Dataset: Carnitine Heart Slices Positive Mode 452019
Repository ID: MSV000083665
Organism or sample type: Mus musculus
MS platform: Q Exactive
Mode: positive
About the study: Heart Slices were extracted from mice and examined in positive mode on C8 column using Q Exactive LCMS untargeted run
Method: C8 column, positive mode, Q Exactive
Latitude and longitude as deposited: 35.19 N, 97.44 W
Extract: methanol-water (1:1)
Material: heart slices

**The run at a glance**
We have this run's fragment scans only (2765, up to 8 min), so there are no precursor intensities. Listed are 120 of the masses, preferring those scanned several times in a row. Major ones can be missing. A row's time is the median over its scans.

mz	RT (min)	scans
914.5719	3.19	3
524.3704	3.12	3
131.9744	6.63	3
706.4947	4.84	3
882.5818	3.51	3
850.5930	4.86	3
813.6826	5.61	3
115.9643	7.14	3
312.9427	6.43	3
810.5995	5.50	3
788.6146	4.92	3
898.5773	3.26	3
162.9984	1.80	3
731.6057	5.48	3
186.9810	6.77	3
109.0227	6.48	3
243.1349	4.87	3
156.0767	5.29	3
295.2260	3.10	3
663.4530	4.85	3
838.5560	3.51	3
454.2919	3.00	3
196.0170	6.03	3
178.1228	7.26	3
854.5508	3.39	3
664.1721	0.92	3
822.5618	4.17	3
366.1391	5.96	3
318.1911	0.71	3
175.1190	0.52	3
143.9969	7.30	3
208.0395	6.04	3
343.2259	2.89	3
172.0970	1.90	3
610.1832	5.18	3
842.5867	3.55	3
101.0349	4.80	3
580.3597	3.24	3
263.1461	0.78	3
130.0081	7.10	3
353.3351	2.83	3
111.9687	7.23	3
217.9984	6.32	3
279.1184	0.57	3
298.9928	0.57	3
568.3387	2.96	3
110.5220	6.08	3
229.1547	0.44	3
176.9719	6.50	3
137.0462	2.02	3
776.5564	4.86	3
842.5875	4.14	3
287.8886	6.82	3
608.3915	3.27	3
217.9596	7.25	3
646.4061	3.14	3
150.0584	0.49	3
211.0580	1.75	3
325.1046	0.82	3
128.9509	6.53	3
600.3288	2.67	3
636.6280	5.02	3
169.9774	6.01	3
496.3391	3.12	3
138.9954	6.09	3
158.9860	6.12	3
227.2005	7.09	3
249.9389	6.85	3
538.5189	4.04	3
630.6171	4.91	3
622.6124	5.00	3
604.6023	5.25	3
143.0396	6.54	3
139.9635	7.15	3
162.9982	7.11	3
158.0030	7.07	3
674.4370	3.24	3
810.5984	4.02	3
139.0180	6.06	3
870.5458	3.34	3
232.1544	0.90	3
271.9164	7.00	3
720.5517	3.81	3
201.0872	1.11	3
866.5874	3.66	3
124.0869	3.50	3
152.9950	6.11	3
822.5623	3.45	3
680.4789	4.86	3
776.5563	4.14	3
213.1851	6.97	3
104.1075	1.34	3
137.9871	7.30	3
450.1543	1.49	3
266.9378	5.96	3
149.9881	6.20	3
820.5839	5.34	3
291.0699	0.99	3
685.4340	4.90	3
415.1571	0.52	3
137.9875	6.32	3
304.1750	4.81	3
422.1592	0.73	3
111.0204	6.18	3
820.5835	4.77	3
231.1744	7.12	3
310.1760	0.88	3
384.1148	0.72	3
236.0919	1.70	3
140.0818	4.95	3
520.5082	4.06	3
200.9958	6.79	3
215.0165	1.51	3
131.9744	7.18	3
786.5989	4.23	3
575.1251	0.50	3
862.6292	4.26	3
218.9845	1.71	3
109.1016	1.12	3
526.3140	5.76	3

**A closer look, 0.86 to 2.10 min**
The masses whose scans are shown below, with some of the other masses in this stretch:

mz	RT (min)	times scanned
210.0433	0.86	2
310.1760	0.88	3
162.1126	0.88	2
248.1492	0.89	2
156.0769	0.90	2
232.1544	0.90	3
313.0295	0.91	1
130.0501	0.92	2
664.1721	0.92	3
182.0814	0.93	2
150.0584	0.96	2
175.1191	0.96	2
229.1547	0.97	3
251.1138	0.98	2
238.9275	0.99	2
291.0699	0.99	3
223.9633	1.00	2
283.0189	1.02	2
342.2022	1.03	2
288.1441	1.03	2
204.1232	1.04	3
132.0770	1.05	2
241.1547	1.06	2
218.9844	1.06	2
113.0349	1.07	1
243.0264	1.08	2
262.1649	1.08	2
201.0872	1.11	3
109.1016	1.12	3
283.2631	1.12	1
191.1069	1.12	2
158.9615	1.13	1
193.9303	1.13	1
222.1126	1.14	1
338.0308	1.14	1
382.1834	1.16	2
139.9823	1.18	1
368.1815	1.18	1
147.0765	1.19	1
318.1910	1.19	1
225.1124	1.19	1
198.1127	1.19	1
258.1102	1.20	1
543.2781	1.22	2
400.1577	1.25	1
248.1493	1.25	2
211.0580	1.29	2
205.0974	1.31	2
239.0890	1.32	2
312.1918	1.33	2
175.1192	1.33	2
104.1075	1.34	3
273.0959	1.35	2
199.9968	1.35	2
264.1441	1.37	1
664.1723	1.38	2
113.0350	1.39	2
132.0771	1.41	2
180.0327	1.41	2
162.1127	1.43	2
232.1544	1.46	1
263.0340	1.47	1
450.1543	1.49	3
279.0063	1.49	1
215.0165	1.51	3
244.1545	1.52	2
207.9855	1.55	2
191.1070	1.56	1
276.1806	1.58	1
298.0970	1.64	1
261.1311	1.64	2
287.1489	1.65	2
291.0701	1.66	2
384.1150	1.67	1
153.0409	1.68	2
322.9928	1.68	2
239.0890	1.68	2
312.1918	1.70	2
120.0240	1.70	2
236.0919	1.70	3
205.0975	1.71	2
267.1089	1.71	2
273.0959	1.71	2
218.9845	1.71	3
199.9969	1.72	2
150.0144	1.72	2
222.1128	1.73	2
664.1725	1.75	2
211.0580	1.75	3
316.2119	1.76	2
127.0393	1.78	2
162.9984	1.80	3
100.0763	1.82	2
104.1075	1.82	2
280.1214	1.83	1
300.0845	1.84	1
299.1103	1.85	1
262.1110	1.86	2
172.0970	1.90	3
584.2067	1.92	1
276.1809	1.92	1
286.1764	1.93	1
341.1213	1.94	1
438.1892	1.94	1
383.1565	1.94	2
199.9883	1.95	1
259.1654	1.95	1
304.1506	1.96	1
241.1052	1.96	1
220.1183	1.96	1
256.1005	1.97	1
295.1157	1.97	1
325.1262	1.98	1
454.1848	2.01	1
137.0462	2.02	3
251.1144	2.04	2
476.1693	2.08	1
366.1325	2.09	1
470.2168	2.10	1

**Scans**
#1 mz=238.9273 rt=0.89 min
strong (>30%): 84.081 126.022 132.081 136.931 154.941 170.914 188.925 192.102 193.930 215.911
Likely inorganic or metal-containing ion. This scan alone may not settle the call. Confidence 0.78.

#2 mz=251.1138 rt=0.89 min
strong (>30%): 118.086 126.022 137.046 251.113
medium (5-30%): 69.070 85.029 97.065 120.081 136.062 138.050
Ranked ion formulas (unconfirmed): C11H15N4O3+ 0.73. Assuming C11H15N4O3+: assigned ions: 137.046 C5H5N4O+, 120.081 C8H10N+, 118.086 C5H12NO2+, 97.065 C6H9O+, 85.029 C4H5O2+, 69.070 C5H9+.

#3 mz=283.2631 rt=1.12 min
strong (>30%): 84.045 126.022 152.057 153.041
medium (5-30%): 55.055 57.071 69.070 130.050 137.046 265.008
The ion is C18H35O2+. Much of the strong signal is not assigned to this ion.

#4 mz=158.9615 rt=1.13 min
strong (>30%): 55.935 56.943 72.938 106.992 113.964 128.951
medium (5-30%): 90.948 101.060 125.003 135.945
Likely salt cluster ion. Confidence 0.80.

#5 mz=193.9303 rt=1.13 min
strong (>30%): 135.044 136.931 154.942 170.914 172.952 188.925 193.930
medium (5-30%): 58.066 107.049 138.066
Unassigned.

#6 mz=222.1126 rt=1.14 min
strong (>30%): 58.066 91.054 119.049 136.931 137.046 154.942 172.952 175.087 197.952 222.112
Ion formula probably C12H16NO3+. This scan alone may not settle the call.

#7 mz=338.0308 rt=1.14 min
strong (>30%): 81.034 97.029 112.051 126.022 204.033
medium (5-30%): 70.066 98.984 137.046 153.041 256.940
Ion formula probably C7H17NO10PS+. Confidence 0.68.
Peaks: 70.066: C4H8N+; 81.034: C5H5O+; 97.029: C5H5O2+; 98.984: H4O4P+; 126.022: C2H8NO3S+; 137.046: C4H9O5+; 153.041: C4H9O6+
Chance of each structure for C7H16NO10PS [M+H]+: O=C(CNCCS(=O)(=O)O)C(O)C(O)COP(=O)(O)O (in silico) (0.15); other (0.85)

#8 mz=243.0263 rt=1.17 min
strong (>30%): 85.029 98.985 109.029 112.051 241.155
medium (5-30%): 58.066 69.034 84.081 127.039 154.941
Small ions: 112.051 C4H6N3O+, 109.029 C6H5O2+, 85.029 C4H5O2+, 69.034 C4H5O+.

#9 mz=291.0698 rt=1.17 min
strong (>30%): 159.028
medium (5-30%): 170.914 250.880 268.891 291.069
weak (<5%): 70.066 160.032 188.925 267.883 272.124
[M+Na]+ of C10H12N4O5, probably Inosine, O=c1nc[nH]c2c1ncn2C1OC(CO)C(O)C1O. Confidence 0.80. Class: Purine nucleosides.
Peaks: 70.066: C4H8N+; 159.028: C5H4N4NaO+; 291.069: precursor
Chance of each structure for C10H12N4O5 [M+Na]+: Inosine, O=c1nc[nH]c2c1ncn2C1OC(CO)C(O)C1O (0.80); other (0.20)

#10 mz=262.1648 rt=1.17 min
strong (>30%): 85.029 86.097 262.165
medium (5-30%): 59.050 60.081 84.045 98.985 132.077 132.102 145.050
[M+H]+ of CAR 5:0;O, C12H23NO5 (rule-based lipid annotation).
Peaks: 59.050: C3H7O+; 60.081: C3H10N+; 84.045: C4H6NO+; 85.029: C4H5O2+; 86.097: C5H12N+; 132.102: C6H14NO2+; 145.050: C6H9O4+; 262.165: precursor

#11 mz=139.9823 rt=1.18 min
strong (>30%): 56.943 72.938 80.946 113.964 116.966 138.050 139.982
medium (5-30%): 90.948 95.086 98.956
Likely inorganic or metal-containing ion. Confidence 0.80.

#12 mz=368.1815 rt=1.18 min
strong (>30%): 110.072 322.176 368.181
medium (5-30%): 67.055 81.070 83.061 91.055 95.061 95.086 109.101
Ranked ion formulas (unconfirmed): C17H26N3O6+ 0.85. The first would be C17H25N3O6 as [M+H]+. Assuming C17H26N3O6+: fragments: 322.176 C16H24N3O4+, 110.072 C5H8N3+, 109.101 C8H13+, 95.086 C7H11+, 95.061 C5H7N2+, 91.055 C7H7+, 83.061 C4H7N2+, 81.070 C6H9+, 67.055 C5H7+.

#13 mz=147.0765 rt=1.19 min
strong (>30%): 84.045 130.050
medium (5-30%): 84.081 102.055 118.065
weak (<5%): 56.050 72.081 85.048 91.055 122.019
Putatively Glutamine (C5H10N2O3, [M+H]+): N=C(O)CCC(N)C(=O)O. Belongs to Carboxylic acids and derivatives.
Peaks: 56.050: C3H6N+; 84.045: C4H6NO+; 102.055: C4H8NO2+; 130.050: C5H8NO3+

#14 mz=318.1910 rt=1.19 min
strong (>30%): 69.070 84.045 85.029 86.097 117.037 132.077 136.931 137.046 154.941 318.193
Level 3: CAR 8:1;O2 | C15H27NO6 | [M+H]+.
Peaks: 69.070: C5H9+; 84.045: C4H6NO+; 85.029: C4H5O2+; 86.097: C5H12N+; 137.046: C4H9O5+; 318.193: precursor

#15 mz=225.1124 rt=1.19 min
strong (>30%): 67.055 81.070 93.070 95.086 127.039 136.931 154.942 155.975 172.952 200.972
Losses from the precursor: C5H8O4 to 93.070. Small ions: 95.086 C7H11+, 93.070 C7H9+, 81.070 C6H9+, 67.055 C5H7+.

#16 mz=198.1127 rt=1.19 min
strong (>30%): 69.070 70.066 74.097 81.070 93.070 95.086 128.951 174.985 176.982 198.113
Ion formula probably C10H16NO3+. This scan alone may not settle the call. Confidence 0.85.
Peaks: 69.070: C5H9+; 70.066: C4H8N+; 74.097: C4H12N+; 81.070: C6H9+; 93.070: C7H9+; 95.086: C7H11+; 198.113: precursor

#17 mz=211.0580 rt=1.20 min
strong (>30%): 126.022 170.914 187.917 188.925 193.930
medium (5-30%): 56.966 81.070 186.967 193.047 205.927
Losses from the precursor: H2O to 193.047. Small ions: 81.070 C6H9+.

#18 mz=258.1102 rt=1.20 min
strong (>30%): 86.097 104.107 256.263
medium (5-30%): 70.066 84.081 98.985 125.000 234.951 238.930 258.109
The ion is C8H21NO6P+. Confidence 0.94.
Peaks: 70.066: C4H8N+; 84.081: C5H10N+; 86.097: C5H12N+; 98.985: H4O4P+; 104.107: C5H14NO+; 125.000: C2H6O4P+; 258.109: precursor

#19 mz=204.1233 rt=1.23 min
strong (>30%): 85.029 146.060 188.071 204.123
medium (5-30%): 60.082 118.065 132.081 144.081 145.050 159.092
The ion is C9H18NO4+.

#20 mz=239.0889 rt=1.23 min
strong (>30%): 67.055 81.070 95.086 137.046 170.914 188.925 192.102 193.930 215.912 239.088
Small ions: 95.086 C7H11+, 81.070 C6H9+, 67.055 C5H7+.

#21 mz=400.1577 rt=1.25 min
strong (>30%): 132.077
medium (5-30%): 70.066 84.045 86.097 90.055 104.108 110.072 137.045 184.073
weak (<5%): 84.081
Small ions: 104.108 C5H14NO+, 90.055 C3H8NO2+, 86.097 C5H12N+, 84.045 C4H6NO+, 70.066 C4H8N+.

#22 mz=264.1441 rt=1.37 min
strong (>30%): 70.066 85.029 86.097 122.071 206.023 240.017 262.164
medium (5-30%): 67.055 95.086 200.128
Ion formula probably C11H22NO6+. The call may need more than this one scan. Confidence 0.58.
Peaks: 67.055: C5H7+; 70.066: C4H8N+; 85.029: C4H5O2+; 86.097: C5H12N+; 95.086: C7H11+; 200.128: C10H18NO3+

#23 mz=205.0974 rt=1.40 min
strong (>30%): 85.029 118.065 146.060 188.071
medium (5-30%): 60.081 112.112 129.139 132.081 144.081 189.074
Formula C11H12N2O2, ion [M+H]+. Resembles Tryptophan (NC(Cc1c[nH]c2ccccc12)C(=O)O) but not peak for peak; possibly an isomer. Could also be O=C(O)CNCc1c[nH]c2ccccc12. Class: Organoheterocyclic compounds > Indoles and derivatives.
Peaks: 118.065: C8H8N+; 132.081: C9H10N+; 144.081: C10H10N+; 146.060: C9H8NO+; 188.071: C11H10NO2+

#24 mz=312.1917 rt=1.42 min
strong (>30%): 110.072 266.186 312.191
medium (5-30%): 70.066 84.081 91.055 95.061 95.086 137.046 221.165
Likely formula C15H25N3O4 ([M+H]+, ion C15H26N3O4+). Confidence 0.80.
Peaks: 70.066: C4H8N+; 84.081: C5H10N+; 91.055: C7H7+; 95.061: C5H7N2+; 95.086: C7H11+; 110.072: C5H8N3+; 221.165: C13H21N2O+; 266.186: C14H24N3O2+; 312.191: precursor
Chance of each structure for C15H25N3O4 [M+H]+: O=C(CCCCCCCCO)NC(Cc1cnc[nH]1)C(=O)O (in silico) (0.07); CCCCCCCC(O)C(=O)NC(Cc1cnc[nH]1)C(=O)O (in silico) (0.06); other (0.87)

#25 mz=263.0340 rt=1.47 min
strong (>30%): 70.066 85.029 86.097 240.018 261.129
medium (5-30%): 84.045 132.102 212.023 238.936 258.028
Small ions: 85.029 C4H5O2+, 84.045 C4H6NO+, 70.066 C4H8N+. Commonly read as 84.045 (glutamate or glutamine fragment), 70.066 (proline immonium), though other structures fit.

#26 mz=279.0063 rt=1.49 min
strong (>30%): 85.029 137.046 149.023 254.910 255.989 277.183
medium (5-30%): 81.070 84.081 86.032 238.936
Unassigned.

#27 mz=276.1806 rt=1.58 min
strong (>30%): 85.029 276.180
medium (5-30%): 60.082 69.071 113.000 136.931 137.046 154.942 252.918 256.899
CAR 6:0;O, C13H25NO5, [M+H]+; acylcarnitine by its class-specific fragments.
Peaks: 60.082: C3H10N+; 69.071: C5H9+; 85.029: C4H5O2+; 137.046: C4H9O5+; 276.180: precursor

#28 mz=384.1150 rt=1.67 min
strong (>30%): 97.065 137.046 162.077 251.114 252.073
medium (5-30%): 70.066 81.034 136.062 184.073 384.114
[M+H]+ of C14H17N5O8, probably S-N6-succinyladenosine, O=C(O)CC(Nc1ncnc2c1ncn2C1OC(CO)C(O)C1O)C(=O)O. Confidence 0.78.
Peaks: 70.066: C4H8N+; 81.034: C5H5O+; 97.065: C6H9O+; 136.062: C5H6N5+ protonated adenine; 251.114: C11H15N4O3+; 384.114: precursor
Chance of each structure for C14H17N5O8 [M+H]+: S-N6-succinyladenosine, O=C(O)CC(Nc1ncnc2c1ncn2C1OC(CO)C(O)C1O)C(=O)O (0.78); other (0.22)

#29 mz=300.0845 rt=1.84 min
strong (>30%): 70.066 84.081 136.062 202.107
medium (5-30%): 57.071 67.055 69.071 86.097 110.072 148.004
Small ions: 86.097 C5H12N+, 84.081 C5H10N+, 70.066 C4H8N+, 69.071 C5H9+, 67.055 C5H7+, 57.071 C4H9+. Commonly read as 86.097 (leucine or isoleucine immonium), 84.081 (lysine or pipecolate immonium), 70.066 (proline immonium), though other structures fit.

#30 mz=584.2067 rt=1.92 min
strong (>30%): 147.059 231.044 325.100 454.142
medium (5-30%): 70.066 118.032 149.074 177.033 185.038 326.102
Likely formula C21H37N5O10S2 ([M+H]+, ion C21H38N5O10S2+). Confidence 0.94.
Peaks: 70.066: C4H8N+; 118.032: C4H8NOS+; 147.059: C5H11N2OS+; 149.074: C5H13N2OS+; 177.033: C5H9N2O3S+; 185.038: C7H9N2O2S+; 231.044: C8H11N2O4S+
Chance of each structure for C21H37N5O10S2 [M+H]+: CC(C)(CO)C(O)C(=O)NCCC(=O)NCCSSCC(NC(=O)CCC(N)C(=O)O)C(=O)NCC(=O)O (in silico) (0.23); other (0.77)

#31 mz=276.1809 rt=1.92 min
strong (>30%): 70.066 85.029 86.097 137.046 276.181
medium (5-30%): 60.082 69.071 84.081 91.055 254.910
acylcarnitine; CAR 6:0;O; C13H25NO5; [M+H]+.
Peaks: 60.082: C3H10N+; 69.071: C5H9+; 70.066: C4H8N+; 84.081: C5H10N+; 85.029: C4H5O2+; 86.097: C5H12N+; 91.055: C7H7+; 276.181: precursor

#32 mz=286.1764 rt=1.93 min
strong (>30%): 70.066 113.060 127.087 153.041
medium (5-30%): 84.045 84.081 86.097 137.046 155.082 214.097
Ion formula probably C13H24N3O4+. The call may need more than this one scan. Confidence 0.70.
Peaks: 70.066: C4H8N+; 84.045: C4H6NO+; 84.081: C5H10N+; 86.097: C5H12N+; 113.060: C6H9O2+; 127.087: C6H11N2O+; 155.082: C7H11N2O2+

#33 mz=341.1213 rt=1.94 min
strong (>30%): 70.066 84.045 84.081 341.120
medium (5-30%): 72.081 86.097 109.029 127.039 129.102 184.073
Small ions: 127.039 C6H7O3+, 109.029 C6H5O2+, 86.097 C5H12N+, 84.081 C5H10N+, 84.045 C4H6NO+, 72.081 C4H10N+, 70.066 C4H8N+. Commonly read as 84.081 (lysine or pipecolate immonium), 84.045 (glutamate or glutamine fragment), 70.066 (proline immonium), though other structures fit.

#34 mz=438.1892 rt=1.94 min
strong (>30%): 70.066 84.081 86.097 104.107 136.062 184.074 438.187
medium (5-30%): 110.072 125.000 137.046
Small ions: 137.046 C5H5N4O+, 110.072 C5H8N3+, 104.107 C5H14NO+, 86.097 C5H12N+, 84.081 C5H10N+, 70.066 C4H8N+. Commonly read as 110.072 (histidine immonium), 104.107 (choline), 84.081 (lysine or pipecolate immonium), though other structures fit.

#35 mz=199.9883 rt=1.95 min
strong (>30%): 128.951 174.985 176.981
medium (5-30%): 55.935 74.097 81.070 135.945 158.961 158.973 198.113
Likely inorganic or metal-containing ion. This scan alone may not settle the call. Confidence 0.78.

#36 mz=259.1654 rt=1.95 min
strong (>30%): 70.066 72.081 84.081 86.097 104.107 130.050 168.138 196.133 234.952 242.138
Ion formula probably C12H23N2O4+. Confidence 0.77.
Peaks: 70.066: C4H8N+; 72.081: C4H10N+; 84.081: C5H10N+; 86.097: C5H12N+; 104.107: C5H14NO+; 130.050: C5H8NO3+; 168.138: C10H18NO+; 196.133: C11H18NO2+

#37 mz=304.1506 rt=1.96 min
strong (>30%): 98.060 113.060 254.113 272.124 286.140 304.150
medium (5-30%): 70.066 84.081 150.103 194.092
Ranked ion formulas (unconfirmed): C12H22N3O6+ 0.78. The first would be C12H21N3O6 as [M+H]+. Assuming C12H22N3O6+: assigned ions: 286.140 C12H20N3O5+, 272.124 C11H18N3O5+, 254.113 C11H16N3O4+, 194.092 C9H12N3O2+, 150.103 C8H12N3+, 113.060 C6H9O2+, 98.060 C5H8NO+, 84.081 C5H10N+, 70.066 C4H8N+.

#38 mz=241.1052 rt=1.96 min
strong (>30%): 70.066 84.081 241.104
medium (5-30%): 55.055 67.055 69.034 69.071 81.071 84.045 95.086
Small ions: 95.086 C7H11+, 84.081 C5H10N+, 84.045 C4H6NO+, 81.071 C6H9+, 70.066 C4H8N+, 69.071 C5H9+, 69.034 C4H5O+, 67.055 C5H7+, 55.055 C4H7+. Commonly read as 84.081 (lysine or pipecolate immonium), 84.045 (glutamate or glutamine fragment), 70.066 (proline immonium), though other structures fit.

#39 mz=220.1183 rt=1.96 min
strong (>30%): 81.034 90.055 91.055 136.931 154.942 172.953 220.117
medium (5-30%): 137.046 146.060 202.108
The ion is C9H18NO5+.

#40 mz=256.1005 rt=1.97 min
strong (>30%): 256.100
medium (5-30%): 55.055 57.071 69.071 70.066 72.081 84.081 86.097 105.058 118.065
Small ions: 118.065 C8H8N+, 86.097 C5H12N+, 84.081 C5H10N+, 72.081 C4H10N+, 70.066 C4H8N+, 69.071 C5H9+, 57.071 C4H9+, 55.055 C4H7+. Commonly read as 86.097 (leucine or isoleucine immonium), 84.081 (lysine or pipecolate immonium), 70.066 (proline immonium), though other structures fit. Ranked ion formulas (unconfirmed): C12H18NO3S+ 0.17.

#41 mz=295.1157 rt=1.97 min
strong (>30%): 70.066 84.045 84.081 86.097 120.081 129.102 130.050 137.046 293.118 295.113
Small ions: 130.050 C5H8NO3+, 120.081 C8H10N+, 86.097 C5H12N+, 84.081 C5H10N+, 84.045 C4H6NO+, 70.066 C4H8N+. Commonly read as 120.081 (phenylalanine immonium), 86.097 (leucine or isoleucine immonium), 84.081 (lysine or pipecolate immonium), though other structures fit.

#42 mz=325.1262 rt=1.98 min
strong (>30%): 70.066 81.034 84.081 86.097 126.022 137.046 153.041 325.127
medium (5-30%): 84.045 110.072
Small ions: 110.072 C5H8N3+, 86.097 C5H12N+, 84.081 C5H10N+, 84.045 C4H6NO+, 81.034 C5H5O+, 70.066 C4H8N+. Commonly read as 110.072 (histidine immonium), 84.081 (lysine or pipecolate immonium), 84.045 (glutamate or glutamine fragment), though other structures fit.

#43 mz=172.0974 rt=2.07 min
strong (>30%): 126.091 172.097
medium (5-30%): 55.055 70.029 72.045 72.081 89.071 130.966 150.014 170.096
Ion formula probably C8H14NO3+. Confidence 0.51.
Peaks: 55.055: C4H7+; 70.029: C3H4NO+; 72.045: C3H6NO+; 72.081: C4H10N+; 126.091: C7H12NO+; 172.097: precursor

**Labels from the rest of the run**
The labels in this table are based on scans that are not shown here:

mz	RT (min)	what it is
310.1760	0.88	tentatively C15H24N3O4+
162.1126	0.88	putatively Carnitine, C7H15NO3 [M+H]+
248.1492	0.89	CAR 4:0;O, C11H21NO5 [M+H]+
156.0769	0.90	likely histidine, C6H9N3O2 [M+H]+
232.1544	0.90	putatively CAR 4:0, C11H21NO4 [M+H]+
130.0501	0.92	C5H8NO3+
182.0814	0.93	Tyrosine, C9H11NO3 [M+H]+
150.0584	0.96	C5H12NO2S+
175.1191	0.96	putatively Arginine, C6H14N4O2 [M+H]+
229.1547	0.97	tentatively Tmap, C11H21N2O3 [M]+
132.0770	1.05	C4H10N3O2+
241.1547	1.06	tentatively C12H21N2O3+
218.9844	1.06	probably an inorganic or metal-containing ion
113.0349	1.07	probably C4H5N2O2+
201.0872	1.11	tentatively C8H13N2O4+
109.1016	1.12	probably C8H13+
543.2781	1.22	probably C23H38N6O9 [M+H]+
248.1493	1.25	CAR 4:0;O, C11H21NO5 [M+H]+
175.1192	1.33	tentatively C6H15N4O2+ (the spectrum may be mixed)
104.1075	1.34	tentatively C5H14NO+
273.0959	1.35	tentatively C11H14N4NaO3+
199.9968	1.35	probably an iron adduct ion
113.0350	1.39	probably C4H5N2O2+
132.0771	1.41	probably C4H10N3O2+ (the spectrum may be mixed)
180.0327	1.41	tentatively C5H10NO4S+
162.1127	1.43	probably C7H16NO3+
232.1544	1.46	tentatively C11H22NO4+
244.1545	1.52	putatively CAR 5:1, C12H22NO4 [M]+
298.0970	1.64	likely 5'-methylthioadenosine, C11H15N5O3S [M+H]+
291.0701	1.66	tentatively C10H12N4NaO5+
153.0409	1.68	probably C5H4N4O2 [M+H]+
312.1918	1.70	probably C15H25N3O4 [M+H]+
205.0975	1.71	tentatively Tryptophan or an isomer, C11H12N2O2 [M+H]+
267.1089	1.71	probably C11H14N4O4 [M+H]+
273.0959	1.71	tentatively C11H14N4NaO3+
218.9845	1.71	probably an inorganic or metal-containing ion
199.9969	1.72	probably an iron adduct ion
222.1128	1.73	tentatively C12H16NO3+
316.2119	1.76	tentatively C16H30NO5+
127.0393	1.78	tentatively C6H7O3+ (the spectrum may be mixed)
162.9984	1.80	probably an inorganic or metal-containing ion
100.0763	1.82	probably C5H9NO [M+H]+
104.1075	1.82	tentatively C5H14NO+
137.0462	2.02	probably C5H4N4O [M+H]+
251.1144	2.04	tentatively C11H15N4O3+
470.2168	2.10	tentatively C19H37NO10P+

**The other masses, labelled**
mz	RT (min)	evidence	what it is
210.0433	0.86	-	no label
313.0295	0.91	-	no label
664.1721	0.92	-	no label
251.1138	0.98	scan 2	no label
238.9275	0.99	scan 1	probably an inorganic or metal-containing ion
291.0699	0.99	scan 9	likely Inosine, C10H12N4O5 [M+Na]+
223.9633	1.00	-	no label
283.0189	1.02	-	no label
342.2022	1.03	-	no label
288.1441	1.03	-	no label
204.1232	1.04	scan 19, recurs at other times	probably C9H18NO4+ (perhaps background, or a peak's tail)
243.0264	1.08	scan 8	no label
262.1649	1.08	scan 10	CAR 5:0;O, C12H23NO5 [M+H]+
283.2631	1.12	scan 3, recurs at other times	probably C18H35O2+ (the spectrum may be mixed) (perhaps background, or a peak's tail)
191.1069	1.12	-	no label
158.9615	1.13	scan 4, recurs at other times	probably a salt cluster ion (perhaps background, or a peak's tail)
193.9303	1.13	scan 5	no label
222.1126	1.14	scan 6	tentatively C12H16NO3+
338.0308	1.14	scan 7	tentatively C7H17NO10PS+
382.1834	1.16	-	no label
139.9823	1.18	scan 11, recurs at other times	probably an inorganic or metal-containing ion (perhaps background, or a peak's tail)
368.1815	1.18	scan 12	no label
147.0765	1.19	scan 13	putatively Glutamine, C5H10N2O3 [M+H]+
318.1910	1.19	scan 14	CAR 8:1;O2, C15H27NO6 [M+H]+
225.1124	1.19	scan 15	no label
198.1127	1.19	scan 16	tentatively C10H16NO3+
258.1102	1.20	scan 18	C8H21NO6P+
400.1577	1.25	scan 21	no label
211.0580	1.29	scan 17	no label
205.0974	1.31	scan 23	tentatively Tryptophan or an isomer, C11H12N2O2 [M+H]+
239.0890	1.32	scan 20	no label
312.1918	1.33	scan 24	probably C15H25N3O4 [M+H]+
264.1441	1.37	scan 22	tentatively C11H22NO6+
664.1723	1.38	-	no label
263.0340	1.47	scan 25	no label
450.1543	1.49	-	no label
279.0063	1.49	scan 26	no label
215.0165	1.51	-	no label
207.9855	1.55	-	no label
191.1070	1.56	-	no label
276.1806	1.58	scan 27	CAR 6:0;O, C13H25NO5 [M+H]+
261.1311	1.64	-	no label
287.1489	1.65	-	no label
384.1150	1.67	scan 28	likely S-N6-succinyladenosine, C14H17N5O8 [M+H]+
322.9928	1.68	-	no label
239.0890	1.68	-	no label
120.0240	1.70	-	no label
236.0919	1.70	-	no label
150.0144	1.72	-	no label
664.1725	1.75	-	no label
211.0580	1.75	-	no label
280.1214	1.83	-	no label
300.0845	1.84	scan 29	no label
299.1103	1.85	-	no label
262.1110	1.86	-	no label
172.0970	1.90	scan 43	tentatively C8H14NO3+
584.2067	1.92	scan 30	probably C21H37N5O10S2 [M+H]+
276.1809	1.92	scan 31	CAR 6:0;O, C13H25NO5 [M+H]+
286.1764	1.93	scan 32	tentatively C13H24N3O4+
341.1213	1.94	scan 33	no label
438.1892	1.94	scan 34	no label
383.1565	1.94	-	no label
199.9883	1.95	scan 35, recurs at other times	probably an inorganic or metal-containing ion (perhaps background, or a peak's tail)
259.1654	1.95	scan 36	tentatively C12H23N2O4+
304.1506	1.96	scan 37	no label
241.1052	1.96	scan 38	no label
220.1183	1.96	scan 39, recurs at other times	probably C9H18NO5+ (perhaps background, or a peak's tail)
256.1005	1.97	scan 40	no label
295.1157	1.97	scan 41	no label
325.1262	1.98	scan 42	no label
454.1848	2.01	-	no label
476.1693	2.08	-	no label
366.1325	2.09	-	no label